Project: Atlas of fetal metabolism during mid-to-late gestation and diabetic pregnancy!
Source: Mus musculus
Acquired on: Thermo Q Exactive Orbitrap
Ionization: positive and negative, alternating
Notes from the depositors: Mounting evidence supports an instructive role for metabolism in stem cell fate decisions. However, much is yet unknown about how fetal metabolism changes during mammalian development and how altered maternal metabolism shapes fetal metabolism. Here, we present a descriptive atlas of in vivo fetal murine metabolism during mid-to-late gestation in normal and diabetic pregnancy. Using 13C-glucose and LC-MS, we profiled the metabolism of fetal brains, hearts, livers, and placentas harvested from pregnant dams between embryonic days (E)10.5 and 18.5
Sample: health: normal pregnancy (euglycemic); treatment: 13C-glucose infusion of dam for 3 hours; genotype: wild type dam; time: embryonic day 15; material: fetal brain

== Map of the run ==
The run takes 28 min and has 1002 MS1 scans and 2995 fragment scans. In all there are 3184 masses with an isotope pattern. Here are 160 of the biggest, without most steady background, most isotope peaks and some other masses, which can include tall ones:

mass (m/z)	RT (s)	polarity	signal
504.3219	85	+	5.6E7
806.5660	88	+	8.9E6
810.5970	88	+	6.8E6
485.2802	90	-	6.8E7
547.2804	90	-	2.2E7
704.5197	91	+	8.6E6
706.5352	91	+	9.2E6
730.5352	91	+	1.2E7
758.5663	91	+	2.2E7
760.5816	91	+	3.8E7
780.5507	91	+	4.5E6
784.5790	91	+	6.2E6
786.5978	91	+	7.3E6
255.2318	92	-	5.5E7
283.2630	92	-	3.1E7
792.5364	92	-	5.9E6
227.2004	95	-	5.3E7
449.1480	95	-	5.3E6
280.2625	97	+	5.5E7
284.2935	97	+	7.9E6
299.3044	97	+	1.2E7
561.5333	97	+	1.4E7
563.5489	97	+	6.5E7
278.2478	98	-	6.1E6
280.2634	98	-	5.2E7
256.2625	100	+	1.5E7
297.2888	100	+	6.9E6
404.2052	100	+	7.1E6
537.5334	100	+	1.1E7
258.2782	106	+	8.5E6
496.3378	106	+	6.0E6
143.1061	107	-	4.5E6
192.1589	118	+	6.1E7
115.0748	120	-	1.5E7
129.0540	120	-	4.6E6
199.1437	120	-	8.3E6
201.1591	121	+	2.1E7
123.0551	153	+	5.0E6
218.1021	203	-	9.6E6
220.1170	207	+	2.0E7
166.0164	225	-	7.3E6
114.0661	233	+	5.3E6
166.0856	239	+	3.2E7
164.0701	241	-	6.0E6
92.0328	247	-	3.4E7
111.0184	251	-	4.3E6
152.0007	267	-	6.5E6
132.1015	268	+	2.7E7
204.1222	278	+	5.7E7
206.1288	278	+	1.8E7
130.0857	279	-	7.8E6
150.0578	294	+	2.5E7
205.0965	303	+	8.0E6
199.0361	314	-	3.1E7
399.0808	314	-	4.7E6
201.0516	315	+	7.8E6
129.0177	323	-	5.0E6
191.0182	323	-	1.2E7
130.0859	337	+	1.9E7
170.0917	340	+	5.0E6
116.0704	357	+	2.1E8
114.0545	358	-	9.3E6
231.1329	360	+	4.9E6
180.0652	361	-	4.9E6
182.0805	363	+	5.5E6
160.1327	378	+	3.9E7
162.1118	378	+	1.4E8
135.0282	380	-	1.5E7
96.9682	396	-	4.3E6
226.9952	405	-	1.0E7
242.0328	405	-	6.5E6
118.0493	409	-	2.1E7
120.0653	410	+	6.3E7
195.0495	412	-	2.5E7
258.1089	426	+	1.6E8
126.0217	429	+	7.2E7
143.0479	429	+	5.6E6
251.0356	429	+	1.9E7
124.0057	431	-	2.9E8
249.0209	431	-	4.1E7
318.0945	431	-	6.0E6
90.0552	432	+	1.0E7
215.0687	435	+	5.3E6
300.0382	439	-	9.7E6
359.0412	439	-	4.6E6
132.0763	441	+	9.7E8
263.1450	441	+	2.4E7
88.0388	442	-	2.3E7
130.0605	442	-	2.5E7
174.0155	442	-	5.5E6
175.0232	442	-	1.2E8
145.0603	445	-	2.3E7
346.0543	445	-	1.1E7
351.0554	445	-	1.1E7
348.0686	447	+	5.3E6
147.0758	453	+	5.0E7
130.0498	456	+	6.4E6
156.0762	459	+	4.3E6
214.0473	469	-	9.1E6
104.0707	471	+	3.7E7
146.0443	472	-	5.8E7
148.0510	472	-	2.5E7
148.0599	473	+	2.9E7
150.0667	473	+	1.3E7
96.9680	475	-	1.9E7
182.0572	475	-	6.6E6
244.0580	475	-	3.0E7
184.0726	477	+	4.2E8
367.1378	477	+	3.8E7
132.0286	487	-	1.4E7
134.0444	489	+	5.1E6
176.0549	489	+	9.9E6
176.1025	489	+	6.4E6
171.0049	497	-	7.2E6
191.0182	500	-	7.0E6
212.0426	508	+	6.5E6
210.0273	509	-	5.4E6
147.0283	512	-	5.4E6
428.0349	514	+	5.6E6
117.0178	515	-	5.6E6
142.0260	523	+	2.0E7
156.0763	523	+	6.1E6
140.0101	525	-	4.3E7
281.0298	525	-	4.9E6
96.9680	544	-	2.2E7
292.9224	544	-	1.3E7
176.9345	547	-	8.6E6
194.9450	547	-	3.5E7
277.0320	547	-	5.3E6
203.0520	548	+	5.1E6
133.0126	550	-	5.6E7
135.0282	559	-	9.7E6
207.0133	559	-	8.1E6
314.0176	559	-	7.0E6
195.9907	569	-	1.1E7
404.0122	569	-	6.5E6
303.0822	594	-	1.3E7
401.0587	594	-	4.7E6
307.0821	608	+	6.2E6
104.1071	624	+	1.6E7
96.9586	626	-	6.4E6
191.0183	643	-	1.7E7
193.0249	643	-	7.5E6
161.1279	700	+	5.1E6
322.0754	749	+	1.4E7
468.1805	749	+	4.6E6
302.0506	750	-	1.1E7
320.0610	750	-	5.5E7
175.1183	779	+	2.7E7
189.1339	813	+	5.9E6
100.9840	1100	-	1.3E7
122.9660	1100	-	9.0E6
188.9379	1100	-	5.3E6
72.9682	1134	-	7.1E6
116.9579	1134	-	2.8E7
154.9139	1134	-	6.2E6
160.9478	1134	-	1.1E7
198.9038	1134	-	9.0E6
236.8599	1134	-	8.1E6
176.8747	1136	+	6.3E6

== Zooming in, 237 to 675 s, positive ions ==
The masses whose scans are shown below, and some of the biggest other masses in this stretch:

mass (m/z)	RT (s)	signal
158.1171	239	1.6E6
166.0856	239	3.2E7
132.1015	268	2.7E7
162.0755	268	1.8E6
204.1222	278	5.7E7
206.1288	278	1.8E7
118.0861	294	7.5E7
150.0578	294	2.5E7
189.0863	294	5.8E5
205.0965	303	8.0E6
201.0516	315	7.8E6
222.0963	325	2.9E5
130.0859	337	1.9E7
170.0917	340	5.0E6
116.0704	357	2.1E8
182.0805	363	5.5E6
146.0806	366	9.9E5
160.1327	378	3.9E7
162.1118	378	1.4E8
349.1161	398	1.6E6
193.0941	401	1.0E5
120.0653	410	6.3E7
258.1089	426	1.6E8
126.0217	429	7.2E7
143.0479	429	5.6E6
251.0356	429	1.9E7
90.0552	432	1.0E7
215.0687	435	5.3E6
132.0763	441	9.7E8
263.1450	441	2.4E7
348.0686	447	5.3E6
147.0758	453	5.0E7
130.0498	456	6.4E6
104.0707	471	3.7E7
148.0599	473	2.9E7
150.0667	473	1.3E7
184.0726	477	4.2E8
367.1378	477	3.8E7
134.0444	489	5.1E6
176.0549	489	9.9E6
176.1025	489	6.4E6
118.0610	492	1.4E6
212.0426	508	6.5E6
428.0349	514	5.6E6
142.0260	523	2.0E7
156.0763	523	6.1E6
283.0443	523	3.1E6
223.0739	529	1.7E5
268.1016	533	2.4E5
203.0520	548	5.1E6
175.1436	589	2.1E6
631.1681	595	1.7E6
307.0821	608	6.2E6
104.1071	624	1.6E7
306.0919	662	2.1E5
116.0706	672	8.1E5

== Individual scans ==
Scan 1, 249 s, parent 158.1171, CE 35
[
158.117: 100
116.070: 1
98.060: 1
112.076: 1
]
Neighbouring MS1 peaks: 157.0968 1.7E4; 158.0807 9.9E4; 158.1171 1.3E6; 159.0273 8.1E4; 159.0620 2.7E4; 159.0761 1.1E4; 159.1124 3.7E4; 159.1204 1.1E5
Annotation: Fragments: 116.070 C5H10NO2+, 112.076 C6H10NO+, 98.060 C5H8NO+. Composition C8H16NO2+; not identified further. (p = 0.99)

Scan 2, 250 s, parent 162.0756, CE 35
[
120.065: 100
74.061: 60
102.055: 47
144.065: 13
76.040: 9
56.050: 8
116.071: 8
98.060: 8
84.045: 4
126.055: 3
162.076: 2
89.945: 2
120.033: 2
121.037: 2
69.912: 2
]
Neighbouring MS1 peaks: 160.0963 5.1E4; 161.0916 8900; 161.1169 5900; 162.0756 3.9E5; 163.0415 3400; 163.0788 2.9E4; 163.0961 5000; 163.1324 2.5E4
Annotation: C6H12NO4+; most likely C6H11NO4 as [M+H]+. No structure assigned. (p = 0.99). Likely class: Carboxylic acids and derivatives.
Chance of each structure for C6H11NO4 [M+H]+:
  N-acetyl-threonine, CC(=O)NC(C(=O)O)C(C)O (35%)
  not listed (65%)

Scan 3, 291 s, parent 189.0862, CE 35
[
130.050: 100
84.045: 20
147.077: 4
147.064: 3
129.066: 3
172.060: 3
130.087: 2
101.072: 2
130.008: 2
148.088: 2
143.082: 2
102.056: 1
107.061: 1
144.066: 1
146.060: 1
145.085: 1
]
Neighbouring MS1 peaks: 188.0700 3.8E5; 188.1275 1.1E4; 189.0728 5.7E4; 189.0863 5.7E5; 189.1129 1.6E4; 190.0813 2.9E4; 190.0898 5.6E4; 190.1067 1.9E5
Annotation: Losses: C2H2O (ketene) to 147.077. Aceglutamide, C7H12N2O4, [M+H]+, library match (level 2). SMILES CC(=O)NC(CCC(N)=O)C(=O)O. Class: Carboxylic acids and derivatives.

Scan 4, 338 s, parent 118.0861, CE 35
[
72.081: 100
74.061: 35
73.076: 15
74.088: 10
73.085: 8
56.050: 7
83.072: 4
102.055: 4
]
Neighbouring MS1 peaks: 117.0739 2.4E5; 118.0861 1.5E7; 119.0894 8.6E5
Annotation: Composition C5H12NO2+; not identified further. (p = 1.00) Likely class: Carboxylic acids and derivatives.

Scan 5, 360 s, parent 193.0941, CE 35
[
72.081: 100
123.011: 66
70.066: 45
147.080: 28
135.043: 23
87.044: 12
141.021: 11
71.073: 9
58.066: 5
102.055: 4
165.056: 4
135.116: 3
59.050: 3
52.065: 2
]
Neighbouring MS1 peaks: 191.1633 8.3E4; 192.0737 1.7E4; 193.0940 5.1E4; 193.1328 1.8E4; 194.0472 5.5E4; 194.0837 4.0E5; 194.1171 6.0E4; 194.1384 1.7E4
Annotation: Composition C8H14N2NaO2+; not identified further. Another ion of the same compound would help confirm this. (p = 0.96)

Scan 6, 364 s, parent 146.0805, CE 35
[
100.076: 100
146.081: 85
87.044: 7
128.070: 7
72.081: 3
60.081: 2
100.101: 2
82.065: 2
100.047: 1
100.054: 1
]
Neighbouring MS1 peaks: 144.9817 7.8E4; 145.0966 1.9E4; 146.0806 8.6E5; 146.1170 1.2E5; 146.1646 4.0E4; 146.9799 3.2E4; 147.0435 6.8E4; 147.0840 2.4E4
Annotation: C6H12NO3+; most likely C6H11NO3 as [M+H]+. No structure assigned. (p = 0.95). Likely class: Carboxylic acids and derivatives.
Chance of each structure for C6H11NO3 [M+H]+:
  CN1CC(O)CC1C(=O)O (30%)
  O=C(O)C1CCC(O)CN1 (9%)
  not listed (61%)

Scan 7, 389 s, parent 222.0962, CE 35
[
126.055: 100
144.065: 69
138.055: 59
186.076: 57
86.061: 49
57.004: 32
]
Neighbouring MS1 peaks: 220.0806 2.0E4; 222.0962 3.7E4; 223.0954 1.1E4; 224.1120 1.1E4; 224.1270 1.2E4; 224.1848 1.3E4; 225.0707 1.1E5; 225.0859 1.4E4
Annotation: Assigned product ions: 144.065 C6H10NO3+, 138.055 C7H8NO2+, 126.055 C6H8NO2+. C8H16NO6+; most likely C8H15NO6 as [M+H]+. No structure assigned. (p = 0.90)

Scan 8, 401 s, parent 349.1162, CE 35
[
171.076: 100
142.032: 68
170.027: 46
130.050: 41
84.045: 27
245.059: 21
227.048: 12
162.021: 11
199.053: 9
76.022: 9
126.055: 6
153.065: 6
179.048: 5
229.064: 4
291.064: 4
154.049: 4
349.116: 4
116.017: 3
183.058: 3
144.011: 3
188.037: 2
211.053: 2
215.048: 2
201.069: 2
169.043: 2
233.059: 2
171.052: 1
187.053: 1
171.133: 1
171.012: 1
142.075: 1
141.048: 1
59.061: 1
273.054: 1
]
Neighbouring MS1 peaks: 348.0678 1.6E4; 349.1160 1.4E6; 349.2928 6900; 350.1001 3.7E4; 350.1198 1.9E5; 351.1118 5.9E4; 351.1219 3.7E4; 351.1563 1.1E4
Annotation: C12H21N4O6S+; most likely C12H20N4O6S as [M+H]+. No structure assigned. (p = 0.96) Likely class: Carboxylic acids and derivatives.

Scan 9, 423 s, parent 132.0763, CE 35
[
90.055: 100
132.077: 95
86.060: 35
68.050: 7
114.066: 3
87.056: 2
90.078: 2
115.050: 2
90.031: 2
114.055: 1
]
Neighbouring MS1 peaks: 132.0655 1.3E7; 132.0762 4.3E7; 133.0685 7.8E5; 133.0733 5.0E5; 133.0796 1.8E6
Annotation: Assigned ions: 115.050 C4H7N2O2+, 114.066 C4H8N3O+, 90.055 C3H8NO2+, 87.056 C3H7N2O+. C4H9N3O2, seen as [M+H]+. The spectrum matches Creatine, CN(CC(=O)O)C(=N)N (MSI level 2). Belongs to Carboxylic acids and derivatives.

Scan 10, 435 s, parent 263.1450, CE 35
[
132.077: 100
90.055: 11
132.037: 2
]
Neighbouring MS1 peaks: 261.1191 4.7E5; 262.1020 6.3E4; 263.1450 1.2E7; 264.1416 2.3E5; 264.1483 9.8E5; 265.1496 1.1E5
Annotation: Comes out with scan 9, and together they fit one molecule, C4H9N3O2, as [M+H]+ there and [2M+H]+ here. That would make the ion C8H19N6O4+.

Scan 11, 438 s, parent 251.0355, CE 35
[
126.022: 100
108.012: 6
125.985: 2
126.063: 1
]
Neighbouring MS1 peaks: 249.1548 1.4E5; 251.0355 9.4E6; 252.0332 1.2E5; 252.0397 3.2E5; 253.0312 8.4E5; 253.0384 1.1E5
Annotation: Fragments: 126.022 C2H8NO3S+, 108.012 C2H6NO2S+. Composition C4H15N2O6S2+; not identified further. (p = 0.94)

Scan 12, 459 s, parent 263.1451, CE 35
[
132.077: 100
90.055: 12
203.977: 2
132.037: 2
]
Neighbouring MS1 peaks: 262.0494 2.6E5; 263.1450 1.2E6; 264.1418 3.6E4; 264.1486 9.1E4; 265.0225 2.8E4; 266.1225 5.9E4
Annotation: This mass peaks at the same time as that of scan 9, and the two masses fit one molecule, C4H9N3O2, as [M+H]+ there and [2M+H]+ here. So this ion is probably C8H19N6O4+.

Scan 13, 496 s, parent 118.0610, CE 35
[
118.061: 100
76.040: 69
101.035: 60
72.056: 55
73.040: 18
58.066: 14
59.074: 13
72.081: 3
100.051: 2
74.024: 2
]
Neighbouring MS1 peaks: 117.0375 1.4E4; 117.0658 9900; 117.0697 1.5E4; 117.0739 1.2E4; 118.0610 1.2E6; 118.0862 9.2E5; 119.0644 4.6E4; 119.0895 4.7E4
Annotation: C3H8N3O2+; most likely C3H7N3O2 as [M+H]+. No structure assigned. (p = 1.00) Likely class: Carboxylic acids and derivatives.

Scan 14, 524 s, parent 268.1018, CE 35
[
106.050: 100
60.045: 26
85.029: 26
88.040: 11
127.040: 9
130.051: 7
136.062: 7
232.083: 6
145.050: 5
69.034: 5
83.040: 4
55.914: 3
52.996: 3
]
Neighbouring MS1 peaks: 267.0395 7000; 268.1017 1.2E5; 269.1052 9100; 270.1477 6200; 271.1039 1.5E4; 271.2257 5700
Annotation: C9H18NO8+; most likely C9H17NO8 as [M+H]+. No structure assigned. (p = 0.98).
Chance of each structure for C9H17NO8 [M+H]+:
  O-(alpha-mannosyl)-serine, NC(COC1OC(CO)C(O)C(O)C1O)C(=O)O (15%)
  O=C(O)C(CO)NC1OC(CO)C(O)C(O)C1O (15%)
  not listed (70%)

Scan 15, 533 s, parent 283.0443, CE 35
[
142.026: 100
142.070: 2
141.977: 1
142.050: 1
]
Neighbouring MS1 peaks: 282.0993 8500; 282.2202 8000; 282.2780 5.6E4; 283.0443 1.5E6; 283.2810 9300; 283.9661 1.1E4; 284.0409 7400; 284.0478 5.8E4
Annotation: Composition C4H17N2O8P2+; not identified further. (p = 0.93)

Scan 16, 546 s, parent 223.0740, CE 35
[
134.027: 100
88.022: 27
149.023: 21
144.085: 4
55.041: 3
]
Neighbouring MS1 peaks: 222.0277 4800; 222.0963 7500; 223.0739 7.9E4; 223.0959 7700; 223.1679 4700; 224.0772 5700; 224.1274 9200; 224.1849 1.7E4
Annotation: C7H14N2O4S, seen as [M+H]+; assigned to Cystathionine, NC(CCSCC(N)C(=O)O)C(=O)O. (p = 0.91). Likely class: Carboxylic acids and derivatives.
Chance of each structure for C7H14N2O4S [M+H]+:
  Cystathionine, NC(CCSCC(N)C(=O)O)C(=O)O (91%)
  not listed (9%)

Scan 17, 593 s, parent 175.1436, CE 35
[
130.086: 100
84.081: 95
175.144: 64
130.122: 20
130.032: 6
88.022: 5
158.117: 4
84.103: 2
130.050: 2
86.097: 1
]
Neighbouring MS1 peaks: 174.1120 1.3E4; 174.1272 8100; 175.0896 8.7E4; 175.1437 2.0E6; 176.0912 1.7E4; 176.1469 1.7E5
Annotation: Assigned product ions: 130.086 C6H12NO2+, 84.081 C5H10N+. C8H19N2O2+; most likely C8H18N2O2 as [M+H]+. No structure assigned. (p = 0.81). Likely class: Carboxylic acids and derivatives.
Chance of each structure for C8H18N2O2 [M+H]+:
  N6,N6-Dimethyllysine, CN(C)CCCCC(N)C(=O)O (38%)
  2-amino-6-(ethylamino)hexanoic acid, CCNCCCCC(N)C(=O)O (5%)
  not listed (57%)

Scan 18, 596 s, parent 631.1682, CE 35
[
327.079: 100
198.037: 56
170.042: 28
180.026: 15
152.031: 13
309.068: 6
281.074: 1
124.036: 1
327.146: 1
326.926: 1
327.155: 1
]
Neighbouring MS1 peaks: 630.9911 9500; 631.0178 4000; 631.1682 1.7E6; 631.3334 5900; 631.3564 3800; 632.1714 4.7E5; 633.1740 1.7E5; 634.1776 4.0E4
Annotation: Composition C22H32N4NaO16+; not identified further. (p = 0.98)

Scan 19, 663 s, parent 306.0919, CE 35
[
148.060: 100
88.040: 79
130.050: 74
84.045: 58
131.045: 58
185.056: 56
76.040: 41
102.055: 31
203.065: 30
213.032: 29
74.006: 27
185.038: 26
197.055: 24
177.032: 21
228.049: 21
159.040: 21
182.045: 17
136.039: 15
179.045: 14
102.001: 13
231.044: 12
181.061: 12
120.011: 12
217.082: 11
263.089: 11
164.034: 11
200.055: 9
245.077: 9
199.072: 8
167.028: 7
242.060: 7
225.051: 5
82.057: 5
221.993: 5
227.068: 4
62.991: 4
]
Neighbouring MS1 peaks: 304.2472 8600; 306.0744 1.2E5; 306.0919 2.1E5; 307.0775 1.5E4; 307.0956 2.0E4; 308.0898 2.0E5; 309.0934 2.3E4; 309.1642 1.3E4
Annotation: C10H16N3O8+; most likely C10H15N3O8 as [M+H]+. No structure assigned. (p = 0.99). Likely class: Carboxylic acids and derivatives.
Chance of each structure for C10H15N3O8 [M+H]+:
  NC(=O)NC(CC(=O)O)C(=O)NC(CCC(=O)O)C(=O)O (in silico) (23%)
  not listed (77%)

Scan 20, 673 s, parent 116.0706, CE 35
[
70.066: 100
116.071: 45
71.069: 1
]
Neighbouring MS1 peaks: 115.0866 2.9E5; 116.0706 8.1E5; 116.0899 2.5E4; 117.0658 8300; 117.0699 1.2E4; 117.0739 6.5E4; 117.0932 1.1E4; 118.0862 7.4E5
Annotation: C5H9NO2, seen as [M+H]+; assigned to Proline, O=C(O)C1CCCN1. (p = 0.92). Likely class: Carboxylic acids and derivatives.
Chance of each structure for C5H9NO2 [M+H]+:
  Proline, O=C(O)C1CCCN1 (92%)
  not listed (8%)

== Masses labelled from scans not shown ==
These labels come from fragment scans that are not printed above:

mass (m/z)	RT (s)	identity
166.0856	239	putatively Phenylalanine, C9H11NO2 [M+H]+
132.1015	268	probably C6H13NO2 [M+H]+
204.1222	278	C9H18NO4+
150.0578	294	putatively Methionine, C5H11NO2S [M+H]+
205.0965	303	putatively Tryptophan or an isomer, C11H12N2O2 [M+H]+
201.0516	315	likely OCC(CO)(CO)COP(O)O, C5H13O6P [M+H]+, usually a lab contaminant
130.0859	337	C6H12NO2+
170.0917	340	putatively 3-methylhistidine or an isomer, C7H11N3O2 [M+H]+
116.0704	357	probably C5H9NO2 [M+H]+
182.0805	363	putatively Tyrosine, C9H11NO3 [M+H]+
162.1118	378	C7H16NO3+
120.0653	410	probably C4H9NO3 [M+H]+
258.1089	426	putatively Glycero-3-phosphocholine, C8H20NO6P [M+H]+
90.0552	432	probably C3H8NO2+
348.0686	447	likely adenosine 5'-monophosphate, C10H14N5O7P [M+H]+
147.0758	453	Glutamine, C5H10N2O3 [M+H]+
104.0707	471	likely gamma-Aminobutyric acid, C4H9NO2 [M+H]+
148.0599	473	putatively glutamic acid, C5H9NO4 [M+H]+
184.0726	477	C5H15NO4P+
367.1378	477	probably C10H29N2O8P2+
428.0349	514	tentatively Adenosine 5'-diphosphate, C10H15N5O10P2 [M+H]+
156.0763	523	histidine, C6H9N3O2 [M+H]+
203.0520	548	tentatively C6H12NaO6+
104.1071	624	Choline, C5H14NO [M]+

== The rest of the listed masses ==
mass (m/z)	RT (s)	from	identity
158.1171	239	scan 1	C8H16NO2+
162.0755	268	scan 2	probably C6H11NO4 [M+H]+
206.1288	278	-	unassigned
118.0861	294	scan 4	C5H12NO2+
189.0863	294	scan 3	putatively Aceglutamide, C7H12N2O4 [M+H]+
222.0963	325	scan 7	probably C8H15NO6 [M+H]+
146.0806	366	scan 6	probably C6H11NO3 [M+H]+
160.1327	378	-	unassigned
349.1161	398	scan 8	probably C12H20N4O6S [M+H]+
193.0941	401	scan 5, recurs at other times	probably C8H14N2NaO2+ (perhaps background, or a peak's tail)
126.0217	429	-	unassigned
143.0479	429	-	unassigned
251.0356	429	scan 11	C4H15N2O6S2+
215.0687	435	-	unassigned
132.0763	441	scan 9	putatively Creatine, C4H9N3O2 [M+H]+
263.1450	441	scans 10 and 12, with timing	probably [2M+H]+ of the molecule that gives 132.0763 (putatively Creatine)
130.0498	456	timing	probably [M+H-NH3]+ of the molecule that gives 147.0758 (Glutamine)
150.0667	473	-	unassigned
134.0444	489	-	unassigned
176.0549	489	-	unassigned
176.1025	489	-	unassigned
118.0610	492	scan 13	probably C3H7N3O2 [M+H]+
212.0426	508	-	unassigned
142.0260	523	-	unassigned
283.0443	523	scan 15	C4H17N2O8P2+
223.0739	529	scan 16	Cystathionine, C7H14N2O4S [M+H]+
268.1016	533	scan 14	probably C9H17NO8 [M+H]+
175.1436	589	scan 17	probably C8H18N2O2 [M+H]+
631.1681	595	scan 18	C22H32N4NaO16+
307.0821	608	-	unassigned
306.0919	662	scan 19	probably C10H15N3O8 [M+H]+
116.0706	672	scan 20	Proline, C5H9NO2 [M+H]+

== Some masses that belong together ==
- At 441 s, 2 masses probably come from one molecule, putatively Creatine (C4H9N3O2): 132.0763 [M+H]+ and 263.1450 [2M+H]+.
- At 453 s, 2 masses probably come from one molecule, Glutamine (C5H10N2O3): 147.0758 [M+H]+ and 130.0498 [M+H-NH3]+.